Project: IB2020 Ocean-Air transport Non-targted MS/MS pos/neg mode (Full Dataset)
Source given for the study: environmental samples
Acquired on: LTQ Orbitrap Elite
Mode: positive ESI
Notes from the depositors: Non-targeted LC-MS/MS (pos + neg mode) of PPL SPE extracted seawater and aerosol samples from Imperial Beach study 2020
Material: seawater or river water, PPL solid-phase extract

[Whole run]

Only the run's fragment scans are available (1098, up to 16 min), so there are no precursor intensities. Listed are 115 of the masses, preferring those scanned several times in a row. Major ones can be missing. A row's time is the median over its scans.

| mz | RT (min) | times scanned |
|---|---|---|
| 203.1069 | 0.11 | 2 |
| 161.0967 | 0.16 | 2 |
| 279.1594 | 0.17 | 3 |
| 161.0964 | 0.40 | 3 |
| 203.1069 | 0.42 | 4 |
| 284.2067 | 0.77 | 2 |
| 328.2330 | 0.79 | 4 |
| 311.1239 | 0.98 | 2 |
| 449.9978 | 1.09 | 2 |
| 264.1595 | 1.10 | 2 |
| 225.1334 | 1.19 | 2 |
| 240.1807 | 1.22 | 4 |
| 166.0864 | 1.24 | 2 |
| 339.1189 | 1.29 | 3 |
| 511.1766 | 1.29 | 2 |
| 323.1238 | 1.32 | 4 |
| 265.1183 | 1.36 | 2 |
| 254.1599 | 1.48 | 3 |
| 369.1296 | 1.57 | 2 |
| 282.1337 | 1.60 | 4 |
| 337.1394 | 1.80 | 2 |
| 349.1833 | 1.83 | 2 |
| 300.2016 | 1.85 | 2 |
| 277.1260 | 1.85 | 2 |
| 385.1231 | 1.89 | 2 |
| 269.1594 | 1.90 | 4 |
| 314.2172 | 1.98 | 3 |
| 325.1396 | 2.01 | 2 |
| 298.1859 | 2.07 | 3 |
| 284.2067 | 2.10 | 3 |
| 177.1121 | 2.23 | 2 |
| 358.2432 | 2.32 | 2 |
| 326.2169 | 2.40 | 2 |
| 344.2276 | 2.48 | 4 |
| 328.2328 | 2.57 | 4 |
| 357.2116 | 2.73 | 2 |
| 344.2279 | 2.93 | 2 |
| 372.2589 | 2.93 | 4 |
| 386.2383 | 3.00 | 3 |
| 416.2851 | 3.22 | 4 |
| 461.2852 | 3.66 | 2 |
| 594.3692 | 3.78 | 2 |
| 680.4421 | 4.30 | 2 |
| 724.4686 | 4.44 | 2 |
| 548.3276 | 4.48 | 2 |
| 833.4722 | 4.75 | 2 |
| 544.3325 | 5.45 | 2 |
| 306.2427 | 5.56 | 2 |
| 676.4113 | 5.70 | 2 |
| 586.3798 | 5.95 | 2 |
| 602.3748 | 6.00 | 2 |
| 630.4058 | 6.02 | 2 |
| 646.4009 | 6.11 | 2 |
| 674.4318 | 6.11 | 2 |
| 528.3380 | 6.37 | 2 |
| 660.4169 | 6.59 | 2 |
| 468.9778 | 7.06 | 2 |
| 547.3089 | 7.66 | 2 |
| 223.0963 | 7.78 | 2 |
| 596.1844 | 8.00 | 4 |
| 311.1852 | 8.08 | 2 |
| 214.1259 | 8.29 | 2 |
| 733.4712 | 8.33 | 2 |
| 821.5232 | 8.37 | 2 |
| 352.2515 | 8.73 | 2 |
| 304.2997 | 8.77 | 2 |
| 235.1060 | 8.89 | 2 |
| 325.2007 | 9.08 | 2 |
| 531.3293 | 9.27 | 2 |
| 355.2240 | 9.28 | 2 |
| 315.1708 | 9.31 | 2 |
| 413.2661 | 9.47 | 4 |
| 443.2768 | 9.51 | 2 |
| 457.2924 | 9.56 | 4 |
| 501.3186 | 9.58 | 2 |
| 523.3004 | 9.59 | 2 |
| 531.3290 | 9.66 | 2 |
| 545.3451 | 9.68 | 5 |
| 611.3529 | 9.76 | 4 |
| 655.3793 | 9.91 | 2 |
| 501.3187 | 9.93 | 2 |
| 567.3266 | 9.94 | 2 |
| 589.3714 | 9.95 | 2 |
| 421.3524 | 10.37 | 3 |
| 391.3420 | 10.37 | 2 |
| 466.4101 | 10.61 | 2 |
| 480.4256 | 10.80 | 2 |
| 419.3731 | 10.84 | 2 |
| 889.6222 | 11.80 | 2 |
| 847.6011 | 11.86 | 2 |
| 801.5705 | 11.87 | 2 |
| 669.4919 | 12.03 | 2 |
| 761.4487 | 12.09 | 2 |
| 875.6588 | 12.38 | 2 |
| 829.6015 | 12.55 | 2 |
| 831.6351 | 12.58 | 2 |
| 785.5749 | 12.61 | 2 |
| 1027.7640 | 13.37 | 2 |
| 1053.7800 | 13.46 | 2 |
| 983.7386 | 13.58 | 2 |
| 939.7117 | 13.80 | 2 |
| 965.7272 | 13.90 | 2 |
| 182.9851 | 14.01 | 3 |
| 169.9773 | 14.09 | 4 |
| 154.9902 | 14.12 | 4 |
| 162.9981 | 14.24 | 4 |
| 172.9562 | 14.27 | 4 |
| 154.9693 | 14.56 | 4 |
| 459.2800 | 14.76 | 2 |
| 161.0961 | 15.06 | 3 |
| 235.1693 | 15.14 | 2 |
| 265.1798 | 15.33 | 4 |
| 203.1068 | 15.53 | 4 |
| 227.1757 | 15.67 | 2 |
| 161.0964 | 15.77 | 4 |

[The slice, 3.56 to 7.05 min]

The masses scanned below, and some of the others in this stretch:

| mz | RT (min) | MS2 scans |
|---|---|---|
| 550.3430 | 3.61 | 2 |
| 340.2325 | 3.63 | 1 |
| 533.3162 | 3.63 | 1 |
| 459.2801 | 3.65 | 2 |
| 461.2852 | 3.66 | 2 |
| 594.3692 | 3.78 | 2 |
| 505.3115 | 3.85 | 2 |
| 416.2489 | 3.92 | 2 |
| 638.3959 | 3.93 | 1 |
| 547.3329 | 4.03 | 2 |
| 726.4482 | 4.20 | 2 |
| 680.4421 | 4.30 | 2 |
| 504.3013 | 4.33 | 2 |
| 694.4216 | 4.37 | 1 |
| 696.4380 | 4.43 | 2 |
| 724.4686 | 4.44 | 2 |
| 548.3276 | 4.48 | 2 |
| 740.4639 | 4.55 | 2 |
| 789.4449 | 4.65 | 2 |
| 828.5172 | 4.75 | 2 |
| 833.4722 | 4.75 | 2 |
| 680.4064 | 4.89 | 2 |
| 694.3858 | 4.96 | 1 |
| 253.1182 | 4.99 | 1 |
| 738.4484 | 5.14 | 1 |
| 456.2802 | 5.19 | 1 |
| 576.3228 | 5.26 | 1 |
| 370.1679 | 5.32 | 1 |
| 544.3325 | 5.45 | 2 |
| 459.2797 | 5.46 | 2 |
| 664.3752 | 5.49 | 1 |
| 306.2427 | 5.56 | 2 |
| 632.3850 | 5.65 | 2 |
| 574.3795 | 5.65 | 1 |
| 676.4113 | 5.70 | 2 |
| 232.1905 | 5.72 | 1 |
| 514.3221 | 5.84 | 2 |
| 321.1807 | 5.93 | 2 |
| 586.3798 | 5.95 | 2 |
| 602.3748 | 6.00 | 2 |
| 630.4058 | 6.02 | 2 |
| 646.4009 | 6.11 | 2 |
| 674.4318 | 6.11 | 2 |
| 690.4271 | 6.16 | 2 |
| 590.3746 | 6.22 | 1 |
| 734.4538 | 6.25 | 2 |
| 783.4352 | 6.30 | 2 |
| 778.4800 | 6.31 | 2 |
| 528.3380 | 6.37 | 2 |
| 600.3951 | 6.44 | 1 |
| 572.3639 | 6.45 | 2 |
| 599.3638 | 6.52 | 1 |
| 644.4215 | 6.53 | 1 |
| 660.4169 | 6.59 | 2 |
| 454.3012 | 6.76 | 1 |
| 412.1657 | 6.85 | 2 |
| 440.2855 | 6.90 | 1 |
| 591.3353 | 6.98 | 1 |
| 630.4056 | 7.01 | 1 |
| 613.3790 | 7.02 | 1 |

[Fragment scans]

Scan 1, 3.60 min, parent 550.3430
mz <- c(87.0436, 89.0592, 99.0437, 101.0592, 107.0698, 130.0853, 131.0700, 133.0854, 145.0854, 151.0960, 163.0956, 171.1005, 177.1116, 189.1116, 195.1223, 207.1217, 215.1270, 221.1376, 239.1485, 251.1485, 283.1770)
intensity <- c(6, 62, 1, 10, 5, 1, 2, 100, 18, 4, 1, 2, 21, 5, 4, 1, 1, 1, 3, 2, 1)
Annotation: [M+NH4]+ of C23H48O13; a weak lead is OCCOCCOCCOCC(COCCOCCO)(COCCOCCO)COCCOCCO or something close to it.
Assigned peaks:
  87.0436: C4H7O2+
  89.0592: C4H9O2+
  101.0592: C5H9O2+
  107.0698: C4H11O3+
  145.0854: C7H13O3+
  177.1116: C8H17O4+
  189.1116: C9H17O4+

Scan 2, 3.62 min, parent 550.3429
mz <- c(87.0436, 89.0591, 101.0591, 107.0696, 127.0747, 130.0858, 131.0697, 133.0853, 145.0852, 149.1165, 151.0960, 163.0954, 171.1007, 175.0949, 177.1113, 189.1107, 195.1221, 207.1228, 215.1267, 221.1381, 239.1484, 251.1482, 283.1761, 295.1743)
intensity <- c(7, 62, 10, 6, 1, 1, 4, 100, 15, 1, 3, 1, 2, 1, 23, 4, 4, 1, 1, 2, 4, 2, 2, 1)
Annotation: [M+NH4]+ of C23H48O13; a weak lead is OCCOCCOCCOCC(COCCOCCO)(COCCOCCO)COCCOCCO or something close to it.
Assigned peaks:
  87.0436: C4H7O2+
  89.0591: C4H9O2+
  101.0591: C5H9O2+
  107.0696: C4H11O3+
  145.0852: C7H13O3+
  177.1113: C8H17O4+
  195.1221: C8H19O5+

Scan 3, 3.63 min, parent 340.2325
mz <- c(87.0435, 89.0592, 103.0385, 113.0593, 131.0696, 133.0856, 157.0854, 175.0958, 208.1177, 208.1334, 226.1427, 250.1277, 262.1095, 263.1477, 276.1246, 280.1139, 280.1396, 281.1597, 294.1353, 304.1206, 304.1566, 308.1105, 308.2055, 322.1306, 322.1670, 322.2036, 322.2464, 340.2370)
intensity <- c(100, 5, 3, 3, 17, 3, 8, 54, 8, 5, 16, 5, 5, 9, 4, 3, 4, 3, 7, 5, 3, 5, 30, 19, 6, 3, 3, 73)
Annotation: Neutral losses: CH4O to 308.2055. Fragments with one fitting formula: 131.0696 C6H11O3+, 87.0435 C4H7O2+. Candidate ion formulas, none certain: C15H34NO7+ 0.40.

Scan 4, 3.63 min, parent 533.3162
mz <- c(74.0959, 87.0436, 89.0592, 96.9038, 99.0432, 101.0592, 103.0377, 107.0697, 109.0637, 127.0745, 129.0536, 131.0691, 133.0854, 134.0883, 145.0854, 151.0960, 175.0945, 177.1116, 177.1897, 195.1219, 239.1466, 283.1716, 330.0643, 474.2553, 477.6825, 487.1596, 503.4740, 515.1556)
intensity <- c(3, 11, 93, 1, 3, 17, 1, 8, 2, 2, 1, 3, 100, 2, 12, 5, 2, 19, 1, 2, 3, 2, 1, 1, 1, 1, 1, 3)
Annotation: Elutes with scan 1, and the two masses fit one molecule, C23H48O13, as [M+NH4]+ there and [M+H]+ here. [M+H]+ of C23H48O13; a weak lead is OCCOCCOCCOCC(COCCOCCO)(COCCOCCO)COCCOCCO or something close to it.
Assigned peaks:
  87.0436: C4H7O2+
  89.0592: C4H9O2+
  101.0592: C5H9O2+
  107.0697: C4H11O3+
  145.0854: C7H13O3+
  151.0960: C6H15O4+
  177.1116: C8H17O4+

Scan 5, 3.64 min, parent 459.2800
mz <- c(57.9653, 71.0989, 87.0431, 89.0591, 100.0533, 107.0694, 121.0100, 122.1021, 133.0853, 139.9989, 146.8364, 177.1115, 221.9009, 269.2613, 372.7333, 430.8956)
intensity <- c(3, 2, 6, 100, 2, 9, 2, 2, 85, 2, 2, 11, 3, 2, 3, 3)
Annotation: Likely decaethylene glycol, OCCOCCOCCOCCOCCOCCOCCOCCOCCOCCO (C20H42O11, [M+H]+). Likely class: Organooxygen compounds.
Candidates for C20H42O11 [M+H]+, with the chance of each:
  decaethylene glycol, OCCOCCOCCOCCOCCOCCOCCOCCOCCOCCO: 71%
  none of these: 29%
Assigned peaks:
  87.0431: C4H7O2+
  89.0591: C4H9O2+ from *CCOCCO
  107.0694: C4H11O3+ from *OCCOCCO
  177.1115: C8H17O4+ from *CCOCCOCCOCCO

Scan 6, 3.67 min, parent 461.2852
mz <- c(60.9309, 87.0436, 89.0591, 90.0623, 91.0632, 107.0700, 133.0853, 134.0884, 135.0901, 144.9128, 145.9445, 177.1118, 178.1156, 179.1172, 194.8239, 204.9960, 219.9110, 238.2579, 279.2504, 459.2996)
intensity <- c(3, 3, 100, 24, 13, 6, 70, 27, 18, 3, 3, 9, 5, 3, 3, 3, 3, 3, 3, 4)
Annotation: Fragments with one fitting formula: 107.0700 C4H11O3+, 89.0591 C4H9O2+. Candidate ion formulas, none certain: C22H41N2O8+ 0.18.

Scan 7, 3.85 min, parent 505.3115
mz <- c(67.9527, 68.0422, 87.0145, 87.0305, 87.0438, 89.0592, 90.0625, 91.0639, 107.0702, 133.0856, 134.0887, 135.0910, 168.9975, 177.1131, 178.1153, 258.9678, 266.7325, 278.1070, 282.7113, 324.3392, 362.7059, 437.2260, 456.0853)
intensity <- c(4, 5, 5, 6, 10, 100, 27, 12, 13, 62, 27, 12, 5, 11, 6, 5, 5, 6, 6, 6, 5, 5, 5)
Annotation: [M+H]+ of C22H46O12; best candidate, uncertain: undecaethylene glycol, OCCOCCOCCOCCOCCOCCOCCOCCOCCOCCOCCO. The selected precursor is its M+2 isotope peak.

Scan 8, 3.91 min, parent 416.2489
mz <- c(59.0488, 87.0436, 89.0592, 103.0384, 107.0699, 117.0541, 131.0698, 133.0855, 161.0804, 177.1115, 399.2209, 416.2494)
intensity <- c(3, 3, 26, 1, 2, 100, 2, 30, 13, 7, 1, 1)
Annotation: Likely COC(=O)COCCOCCOCCOCCOCCOCCOCCO (C17H34O10, [M+NH4]+). Likely class: Carboxylic acids and derivatives.
Candidates for C17H34O10 [M+NH4]+, with the chance of each:
  COC(=O)COCCOCCOCCOCCOCCOCCOCCO: 70%
  O=C(O)CCOCCOCCOCCOCCOCCOCCOCCO: 4%
  none of these: 26%
Assigned peaks:
  89.0592: C4H9O2+ from *CCOCCO
  117.0541: C5H9O3+
  161.0804: C7H13O4+
  177.1115: C8H17O4+ from *CCOCCOCCOCCO
  416.2494: precursor

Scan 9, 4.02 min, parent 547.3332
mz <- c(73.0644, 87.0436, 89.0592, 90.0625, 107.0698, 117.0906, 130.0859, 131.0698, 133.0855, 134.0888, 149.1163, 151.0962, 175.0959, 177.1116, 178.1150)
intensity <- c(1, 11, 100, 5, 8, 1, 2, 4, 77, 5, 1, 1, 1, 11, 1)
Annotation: Likely dodecaethylene glycol, OCCOCCOCCOCCOCCOCCOCCOCCOCCOCCOCCOCCO (C24H50O13, [M+H]+). Likely class: Organooxygen compounds.
Candidates for C24H50O13 [M+H]+, with the chance of each:
  dodecaethylene glycol, OCCOCCOCCOCCOCCOCCOCCOCCOCCOCCOCCOCCO: 84%
  none of these: 16%
Assigned peaks:
  87.0436: C4H7O2+
  89.0592: C4H9O2+ from *CCOCCO
  107.0698: C4H11O3+ from *OCCOCCO
  177.1116: C8H17O4+ from *CCOCCOCCOCCO

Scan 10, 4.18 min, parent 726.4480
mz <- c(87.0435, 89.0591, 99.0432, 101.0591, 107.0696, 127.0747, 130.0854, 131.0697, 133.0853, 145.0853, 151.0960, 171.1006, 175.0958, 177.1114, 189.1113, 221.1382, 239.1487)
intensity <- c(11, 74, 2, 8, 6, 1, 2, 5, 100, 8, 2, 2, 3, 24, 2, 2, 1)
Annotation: Ion C31H68NO17+, likely [M+NH4]+ of C31H64O17; structure open. Likely class: Glycerolipids.
Candidates for C31H64O17 [M+NH4]+, with the chance of each:
  OCCOCCOCCOCCOCCOCCOCCOCC(O)COCCOCCOCCOCCOCCOCCOCCO (in silico): 7%
  OCCOCCOCCOCCOCCOCCOCCOCCOCC(O)COCCOCCOCCOCCOCCOCCO (in silico): 3%
  none of these: 90%
Assigned peaks:
  87.0435: C4H7O2+
  89.0591: C4H9O2+
  101.0591: C5H9O2+
  107.0696: C4H11O3+
  131.0697: C6H11O3+
  145.0853: C7H13O3+
  177.1114: C8H17O4+

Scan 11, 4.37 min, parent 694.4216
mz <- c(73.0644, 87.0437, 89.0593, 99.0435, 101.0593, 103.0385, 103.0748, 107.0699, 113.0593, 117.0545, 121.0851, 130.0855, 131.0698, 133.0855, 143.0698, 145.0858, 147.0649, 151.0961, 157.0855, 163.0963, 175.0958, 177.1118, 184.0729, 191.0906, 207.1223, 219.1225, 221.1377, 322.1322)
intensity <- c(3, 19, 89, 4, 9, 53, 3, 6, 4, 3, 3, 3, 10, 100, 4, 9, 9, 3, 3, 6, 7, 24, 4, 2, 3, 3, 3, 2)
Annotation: Ion C30H64NO16+, likely [M+NH4]+ of C30H60O16; structure open. Likely class: Carboxylic acids and derivatives.
Candidates for C30H60O16 [M+NH4]+, with the chance of each:
  CCOC(=O)COCCOCCOCCOCCOCCOCCOCCOCCOCCOCCOCCOCCOCCO (in silico): 11%
  COCCOCCOCCOCCOCCOCCOCCOCCOCCOCCOCCOCCOCCOCC(=O)OC: 4%
  none of these: 85%
Assigned peaks:
  87.0437: C4H7O2+
  89.0593: C4H9O2+
  99.0435: C5H7O2+
  101.0593: C5H9O2+
  103.0385: C4H7O3+
  107.0699: C4H11O3+
  113.0593: C6H9O2+
  131.0698: C6H11O3+
  143.0698: C7H11O3+
  145.0858: C7H13O3+
  147.0649: C6H11O4+
  163.0963: C7H15O4+
  175.0958: C8H15O4+
  177.1118: C8H17O4+

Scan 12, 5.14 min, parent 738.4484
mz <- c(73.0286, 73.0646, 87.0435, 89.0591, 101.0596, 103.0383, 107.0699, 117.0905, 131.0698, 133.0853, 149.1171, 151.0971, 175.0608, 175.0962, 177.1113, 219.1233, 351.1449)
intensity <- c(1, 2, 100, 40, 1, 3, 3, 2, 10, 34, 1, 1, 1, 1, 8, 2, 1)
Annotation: Ion C32H68NO17+, likely [M+NH4]+ of C32H64O17; structure open. Likely class: Organooxygen compounds.
Candidates for C32H64O17 [M+NH4]+, with the chance of each:
  CC(=O)OCCOCCOCCOCCOCCOCCOCCOCCOCCOCCOCCOCCOCCOCCOCCO: 44%
  none of these: 56%
Assigned peaks:
  87.0435: C4H7O2+
  89.0591: C4H9O2+
  131.0698: C6H11O3+
  177.1113: C8H17O4+

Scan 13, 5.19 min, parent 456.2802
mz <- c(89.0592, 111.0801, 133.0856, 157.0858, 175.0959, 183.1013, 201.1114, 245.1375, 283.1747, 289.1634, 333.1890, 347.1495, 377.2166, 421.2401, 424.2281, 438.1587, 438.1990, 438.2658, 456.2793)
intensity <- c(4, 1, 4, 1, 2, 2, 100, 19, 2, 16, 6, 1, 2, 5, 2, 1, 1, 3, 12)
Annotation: Ion C20H42NO10+, likely [M+NH4]+ of C20H38O10; structure open.
Candidates for C20H38O10 [M+NH4]+, with the chance of each:
  O=C(O)CCCCCCC(=O)OCCOCCOCCOCCOCCOCCO (in silico): 18%
  none of these: 82%
Assigned peaks:
  89.0592: C4H9O2+
  201.1114: C10H17O4+
  245.1375: C12H21O5+
  421.2401: C20H37O9+
  456.2793: precursor

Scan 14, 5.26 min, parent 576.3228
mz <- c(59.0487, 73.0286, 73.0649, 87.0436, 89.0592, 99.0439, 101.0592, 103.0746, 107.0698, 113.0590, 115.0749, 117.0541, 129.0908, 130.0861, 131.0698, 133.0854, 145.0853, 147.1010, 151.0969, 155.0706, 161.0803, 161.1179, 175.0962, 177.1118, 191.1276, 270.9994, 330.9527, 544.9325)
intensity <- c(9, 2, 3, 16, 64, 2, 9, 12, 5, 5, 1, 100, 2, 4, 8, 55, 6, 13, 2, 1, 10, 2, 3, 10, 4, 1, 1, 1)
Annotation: Ion C24H50NO14+, likely [M+NH4]+ of C24H46O14; structure open. Likely class: Carboxylic acids and derivatives.
Candidates for C24H46O14 [M+NH4]+, with the chance of each:
  O=C(O)CCOCCOCCOCCOCCOCCOCCOCCOCCOCCOCCC(=O)O: 24%
  COC(=O)COCCOCCOCCOCCOCCOCCOCCOCCOCCOCC(=O)OC: 22%
  none of these: 54%
Assigned peaks:
  59.0487: C3H7O+
  87.0436: C4H7O2+
  89.0592: C4H9O2+
  101.0592: C5H9O2+
  103.0746: C5H11O2+
  107.0698: C4H11O3+
  113.0590: C6H9O2+
  117.0541: C5H9O3+
  131.0698: C6H11O3+
  145.0853: C7H13O3+
  147.1010: C7H15O3+
  161.0803: C7H13O4+
  177.1118: C8H17O4+
  191.1276: C9H19O4+

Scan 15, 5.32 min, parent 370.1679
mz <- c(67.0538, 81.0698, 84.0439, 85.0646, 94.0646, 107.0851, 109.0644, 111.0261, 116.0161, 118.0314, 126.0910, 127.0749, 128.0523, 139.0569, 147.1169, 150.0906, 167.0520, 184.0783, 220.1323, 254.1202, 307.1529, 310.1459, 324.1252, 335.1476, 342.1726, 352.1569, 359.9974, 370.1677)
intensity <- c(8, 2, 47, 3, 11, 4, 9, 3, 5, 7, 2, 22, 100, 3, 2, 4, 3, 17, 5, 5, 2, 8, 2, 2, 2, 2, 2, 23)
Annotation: Ion C18H28NO5S+, likely [M+H]+ of C18H27NO5S; structure open.
Assigned peaks:
  67.0538: C5H7+
  84.0439: C4H6NO+
  94.0646: C6H8N+
  109.0644: C7H9O+
  116.0161: C4H6NOS+
  118.0314: C4H8NOS+
  127.0749: C7H11O2+
  128.0523: C6H10NS+
  150.0906: C9H12NO+
  184.0783: C9H14NOS+
  220.1323: C13H18NO2+
  254.1202: C13H20NO2S+
  310.1459: C16H24NO3S+
  370.1677: precursor

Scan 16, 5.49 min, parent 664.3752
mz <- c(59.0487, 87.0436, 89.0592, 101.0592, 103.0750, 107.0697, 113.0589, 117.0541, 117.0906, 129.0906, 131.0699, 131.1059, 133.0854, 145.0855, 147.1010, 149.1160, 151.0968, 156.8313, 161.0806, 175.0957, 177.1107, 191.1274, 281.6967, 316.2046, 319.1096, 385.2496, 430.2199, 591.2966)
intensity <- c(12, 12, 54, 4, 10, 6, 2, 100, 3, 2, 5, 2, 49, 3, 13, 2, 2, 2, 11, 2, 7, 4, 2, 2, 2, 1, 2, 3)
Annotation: Ion C28H58NO16+, likely [M+NH4]+ of C28H54O16; structure open. Likely class: Carboxylic acids and derivatives.
Candidates for C28H54O16 [M+NH4]+, with the chance of each:
  COC(=O)COCCOCCOCCOCCOCCOCCOCCOCCOCCOCCOCCOCC(=O)OC: 46%
  O=C(O)CCOCCOCCOCCOCCOCCOCCOCCOCCOCCOCCOCCOCCC(=O)O: 20%
  none of these: 34%
Assigned peaks:
  59.0487: C3H7O+
  87.0436: C4H7O2+
  89.0592: C4H9O2+
  101.0592: C5H9O2+
  103.0750: C5H11O2+
  107.0697: C4H11O3+
  117.0541: C5H9O3+
  131.0699: C6H11O3+
  147.1010: C7H15O3+
  161.0806: C7H13O4+
  177.1107: C8H17O4+

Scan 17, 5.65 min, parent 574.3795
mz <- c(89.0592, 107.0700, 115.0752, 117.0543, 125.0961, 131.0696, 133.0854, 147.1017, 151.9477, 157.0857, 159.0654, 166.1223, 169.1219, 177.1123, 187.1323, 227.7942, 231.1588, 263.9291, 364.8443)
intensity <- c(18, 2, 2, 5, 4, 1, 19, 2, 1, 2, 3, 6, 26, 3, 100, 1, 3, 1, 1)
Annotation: Ion C26H56NO12+, likely [M+NH4]+ of C26H52O12; structure open. Likely class: Fatty Acyls.
Candidates for C26H52O12 [M+NH4]+, with the chance of each:
  O=C(CCCCCCCO)OCCOCCOCCOCCOCCOCCOCCOCCOCCO (in silico): 16%
  CCCCCC(O)CC(=O)OCCOCCOCCOCCOCCOCCOCCOCCOCCO (in silico): 3%
  none of these: 81%
Assigned peaks:
  89.0592: C4H9O2+
  117.0543: C5H9O3+
  166.1223: C10H16NO+
  169.1219: C10H17O2+
  187.1323: C10H19O3+

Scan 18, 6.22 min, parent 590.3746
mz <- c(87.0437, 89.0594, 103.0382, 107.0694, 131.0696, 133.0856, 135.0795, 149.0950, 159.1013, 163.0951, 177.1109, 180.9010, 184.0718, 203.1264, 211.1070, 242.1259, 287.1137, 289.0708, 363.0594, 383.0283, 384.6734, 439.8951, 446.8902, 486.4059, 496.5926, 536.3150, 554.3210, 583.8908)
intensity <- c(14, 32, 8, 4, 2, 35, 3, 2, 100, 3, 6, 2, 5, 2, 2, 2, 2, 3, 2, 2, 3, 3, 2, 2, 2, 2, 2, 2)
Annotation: Ion C26H56NO13+, likely [M+NH4]+ of C26H52O13; structure open. Likely class: Carboxylic acids and derivatives.
Candidates for C26H52O13 [M+NH4]+, with the chance of each:
  CCCCOC(=O)COCCOCCOCCOCCOCCOCCOCCOCCOCCOCCO (in silico): 14%
  none of these: 86%
Assigned peaks:
  87.0437: C4H7O2+
  89.0594: C4H9O2+
  103.0382: C4H7O3+
  107.0694: C4H11O3+
  159.1013: C8H15O3+
  177.1109: C8H17O4+

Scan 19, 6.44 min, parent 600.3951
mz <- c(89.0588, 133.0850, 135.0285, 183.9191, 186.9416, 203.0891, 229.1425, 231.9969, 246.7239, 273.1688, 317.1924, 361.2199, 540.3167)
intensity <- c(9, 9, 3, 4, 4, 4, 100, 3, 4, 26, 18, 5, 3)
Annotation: Ion C28H58NO12+, likely [M+NH4]+ of C28H54O12; structure open. Likely class: Fatty Acyls.
Assigned peaks:
  89.0588: C4H9O2+
  229.1425: C12H21O4+
  273.1688: C14H25O5+

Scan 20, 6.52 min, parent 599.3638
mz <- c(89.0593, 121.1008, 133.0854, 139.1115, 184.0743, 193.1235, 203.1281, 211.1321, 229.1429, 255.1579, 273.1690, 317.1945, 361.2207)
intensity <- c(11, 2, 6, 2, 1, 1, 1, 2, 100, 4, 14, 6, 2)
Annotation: The ion is C28H55O13+.
Assigned peaks:
  89.0593: C4H9O2+
  229.1429: C12H21O4+
  255.1579: C14H23O4+
  273.1690: C14H25O5+
  317.1945: C16H29O6+

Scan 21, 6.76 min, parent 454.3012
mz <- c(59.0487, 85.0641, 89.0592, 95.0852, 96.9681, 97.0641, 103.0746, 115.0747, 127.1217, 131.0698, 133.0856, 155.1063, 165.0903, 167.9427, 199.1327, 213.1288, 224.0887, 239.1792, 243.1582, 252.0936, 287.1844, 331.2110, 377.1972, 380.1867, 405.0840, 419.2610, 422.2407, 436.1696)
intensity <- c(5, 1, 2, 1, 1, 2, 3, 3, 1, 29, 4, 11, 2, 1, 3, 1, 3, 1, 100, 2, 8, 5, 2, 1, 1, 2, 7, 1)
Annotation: Candidate ion formulas, none certain: C21H44NO9+ 0.63. The first would be C21H40O9 as [M+NH4]+. Under C21H44NO9+: peaks explained: 243.1582 C13H23O4+, 155.1063 C9H15O2+, 131.0698 C6H11O3+, 59.0487 C3H7O+.

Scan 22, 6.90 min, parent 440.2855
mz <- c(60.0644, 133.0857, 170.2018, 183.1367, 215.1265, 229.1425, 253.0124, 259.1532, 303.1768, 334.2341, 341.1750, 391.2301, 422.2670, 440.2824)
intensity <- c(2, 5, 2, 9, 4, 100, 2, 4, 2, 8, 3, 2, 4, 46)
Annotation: Ion C20H42NO9+, likely [M+NH4]+ of C20H38O9; structure open.
Candidates for C20H38O9 [M+NH4]+, with the chance of each:
  O=C(O)CCCCCCCCC(=O)OCCOCCOCCOCCOCCO: 48%
  none of these: 52%
Assigned peaks:
  183.1367: C11H19O2+
  215.1265: C11H19O4+
  229.1425: C12H21O4+
  440.2824: precursor

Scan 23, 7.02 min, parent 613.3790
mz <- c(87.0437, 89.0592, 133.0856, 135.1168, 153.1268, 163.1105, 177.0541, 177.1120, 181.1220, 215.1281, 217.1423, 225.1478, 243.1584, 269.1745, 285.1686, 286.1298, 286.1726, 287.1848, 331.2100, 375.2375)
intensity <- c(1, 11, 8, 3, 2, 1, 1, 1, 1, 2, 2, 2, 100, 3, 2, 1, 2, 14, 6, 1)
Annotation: The ion is C29H57O13+. This ion alone may not settle the call.
Assigned peaks:
  89.0592: C4H9O2+
  243.1584: C13H23O4+
  287.1848: C15H27O5+
  331.2100: C17H31O6+

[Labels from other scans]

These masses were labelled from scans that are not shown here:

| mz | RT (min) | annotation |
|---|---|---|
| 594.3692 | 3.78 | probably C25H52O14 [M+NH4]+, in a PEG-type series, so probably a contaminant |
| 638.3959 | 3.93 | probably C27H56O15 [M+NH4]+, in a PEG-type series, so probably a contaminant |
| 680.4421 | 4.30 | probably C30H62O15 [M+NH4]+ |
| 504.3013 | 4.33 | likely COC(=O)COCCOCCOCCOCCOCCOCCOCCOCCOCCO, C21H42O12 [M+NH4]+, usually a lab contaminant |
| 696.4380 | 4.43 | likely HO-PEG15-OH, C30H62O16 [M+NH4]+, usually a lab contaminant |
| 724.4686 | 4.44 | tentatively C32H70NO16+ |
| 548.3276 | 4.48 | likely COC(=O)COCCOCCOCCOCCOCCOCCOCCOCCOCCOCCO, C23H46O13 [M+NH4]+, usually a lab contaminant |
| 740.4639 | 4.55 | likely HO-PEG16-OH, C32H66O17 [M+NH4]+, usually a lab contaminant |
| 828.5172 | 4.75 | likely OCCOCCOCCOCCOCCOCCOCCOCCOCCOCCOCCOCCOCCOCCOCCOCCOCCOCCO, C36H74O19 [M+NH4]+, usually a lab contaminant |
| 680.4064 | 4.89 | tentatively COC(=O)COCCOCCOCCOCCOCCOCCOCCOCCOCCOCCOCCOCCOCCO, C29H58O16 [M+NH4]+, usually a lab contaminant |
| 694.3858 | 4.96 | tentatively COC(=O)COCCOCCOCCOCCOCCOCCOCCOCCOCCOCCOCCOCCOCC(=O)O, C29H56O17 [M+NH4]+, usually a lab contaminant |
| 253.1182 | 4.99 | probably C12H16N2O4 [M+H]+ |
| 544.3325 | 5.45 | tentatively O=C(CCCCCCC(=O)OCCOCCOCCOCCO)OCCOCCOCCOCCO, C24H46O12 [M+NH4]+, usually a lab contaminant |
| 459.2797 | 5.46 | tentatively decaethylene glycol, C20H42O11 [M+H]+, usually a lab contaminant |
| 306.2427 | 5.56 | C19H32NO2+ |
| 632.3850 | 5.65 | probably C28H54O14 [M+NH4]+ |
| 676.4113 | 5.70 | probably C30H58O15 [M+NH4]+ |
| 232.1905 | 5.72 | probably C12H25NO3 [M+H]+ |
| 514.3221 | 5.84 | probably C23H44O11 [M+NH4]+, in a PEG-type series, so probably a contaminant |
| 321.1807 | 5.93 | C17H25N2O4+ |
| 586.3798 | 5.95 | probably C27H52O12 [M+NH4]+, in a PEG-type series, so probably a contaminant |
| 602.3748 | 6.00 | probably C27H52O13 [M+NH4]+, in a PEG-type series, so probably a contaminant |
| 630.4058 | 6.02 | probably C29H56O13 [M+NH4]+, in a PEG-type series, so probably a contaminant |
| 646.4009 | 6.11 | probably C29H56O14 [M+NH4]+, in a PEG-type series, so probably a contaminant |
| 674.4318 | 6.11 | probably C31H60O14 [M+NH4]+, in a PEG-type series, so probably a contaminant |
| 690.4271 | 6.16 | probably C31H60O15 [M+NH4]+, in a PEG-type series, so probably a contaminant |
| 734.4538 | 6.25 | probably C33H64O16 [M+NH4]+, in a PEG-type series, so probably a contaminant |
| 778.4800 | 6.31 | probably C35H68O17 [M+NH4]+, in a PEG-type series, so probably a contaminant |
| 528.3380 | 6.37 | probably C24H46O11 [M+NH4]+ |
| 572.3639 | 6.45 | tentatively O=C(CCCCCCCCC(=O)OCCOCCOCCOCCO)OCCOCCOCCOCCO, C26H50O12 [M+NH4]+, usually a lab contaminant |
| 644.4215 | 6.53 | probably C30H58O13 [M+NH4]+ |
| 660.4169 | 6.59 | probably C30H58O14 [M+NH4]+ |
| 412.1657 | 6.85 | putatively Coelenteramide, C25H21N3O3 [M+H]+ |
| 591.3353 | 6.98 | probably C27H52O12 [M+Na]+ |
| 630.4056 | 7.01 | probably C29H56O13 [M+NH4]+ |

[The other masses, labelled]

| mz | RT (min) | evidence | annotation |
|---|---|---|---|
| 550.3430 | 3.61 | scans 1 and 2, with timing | probably [M+NH4]+ of the molecule that gives 533.3162 (tentatively OCCOCCOCCOCC(COCCOCCO)(COCCOCCO)COCCOCCO or an isomer), usually a lab contaminant |
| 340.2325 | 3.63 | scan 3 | no label |
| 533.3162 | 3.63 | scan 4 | tentatively OCCOCCOCCOCC(COCCOCCO)(COCCOCCO)COCCOCCO or an isomer, C23H48O13 [M+H]+, usually a lab contaminant |
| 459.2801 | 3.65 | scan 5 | likely decaethylene glycol, C20H42O11 [M+H]+, usually a lab contaminant |
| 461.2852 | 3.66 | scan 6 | no label |
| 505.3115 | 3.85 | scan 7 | perhaps an isotope peak of C22H47O12+ |
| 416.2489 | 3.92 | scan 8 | likely COC(=O)COCCOCCOCCOCCOCCOCCOCCO, C17H34O10 [M+NH4]+, usually a lab contaminant |
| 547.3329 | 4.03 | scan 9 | likely dodecaethylene glycol, C24H50O13 [M+H]+, usually a lab contaminant |
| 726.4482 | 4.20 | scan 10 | probably C31H64O17 [M+NH4]+, in a PEG-type series, so probably a contaminant |
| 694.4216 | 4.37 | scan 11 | probably C30H60O16 [M+NH4]+ |
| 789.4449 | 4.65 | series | probably an ethoxylated polymer, in a series with steps of C2H4O |
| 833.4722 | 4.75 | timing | probably [M+Na]+ of the molecule that gives 828.5172 (C36H74O19), usually a lab contaminant |
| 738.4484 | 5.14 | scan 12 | probably C32H64O17 [M+NH4]+ |
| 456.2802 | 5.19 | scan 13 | probably C20H38O10 [M+NH4]+ |
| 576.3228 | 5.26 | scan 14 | probably C24H46O14 [M+NH4]+ |
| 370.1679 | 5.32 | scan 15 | probably C18H27NO5S [M+H]+ |
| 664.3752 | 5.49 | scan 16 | probably C28H54O16 [M+NH4]+ |
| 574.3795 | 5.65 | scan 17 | probably C26H52O12 [M+NH4]+ |
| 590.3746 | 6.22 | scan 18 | probably C26H52O13 [M+NH4]+ |
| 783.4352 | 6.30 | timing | probably [M+Na]+ of the molecule that gives 778.4800 (C35H68O17), in a PEG-type series, so probably a contaminant |
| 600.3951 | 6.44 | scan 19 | probably C28H54O12 [M+NH4]+ |
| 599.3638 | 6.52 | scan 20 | C28H55O13+ |
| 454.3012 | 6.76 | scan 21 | no label |
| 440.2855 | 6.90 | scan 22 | probably C20H38O9 [M+NH4]+ |
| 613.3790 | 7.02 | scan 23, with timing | probably [M+H]+ of the molecule that gives 630.4056 (C29H56O13) |

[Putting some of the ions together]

- At 3.63 min, 2 masses probably come from one molecule, tentatively OCCOCCOCCOCC(COCCOCCO)(COCCOCCO)COCCOCCO or an isomer (C23H48O13), usually a lab contaminant: 533.3162 [M+H]+ and 550.3430 [M+NH4]+.
- At 4.75 min, 2 masses probably come from one molecule, likely OCCOCCOCCOCCOCCOCCOCCOCCOCCOCCOCCOCCOCCOCCOCCOCCOCCOCCO (C36H74O19), usually a lab contaminant: 828.5172 [M+NH4]+ and 833.4722 [M+Na]+.
- At 6.31 min, 2 masses probably come from one molecule, C35H68O17, in a PEG-type series, so probably a contaminant: 778.4800 [M+NH4]+ and 783.4352 [M+Na]+.
- At 7.01 min, 2 masses probably come from one molecule, C29H56O13: 630.4056 [M+NH4]+ and 613.3790 [M+H]+.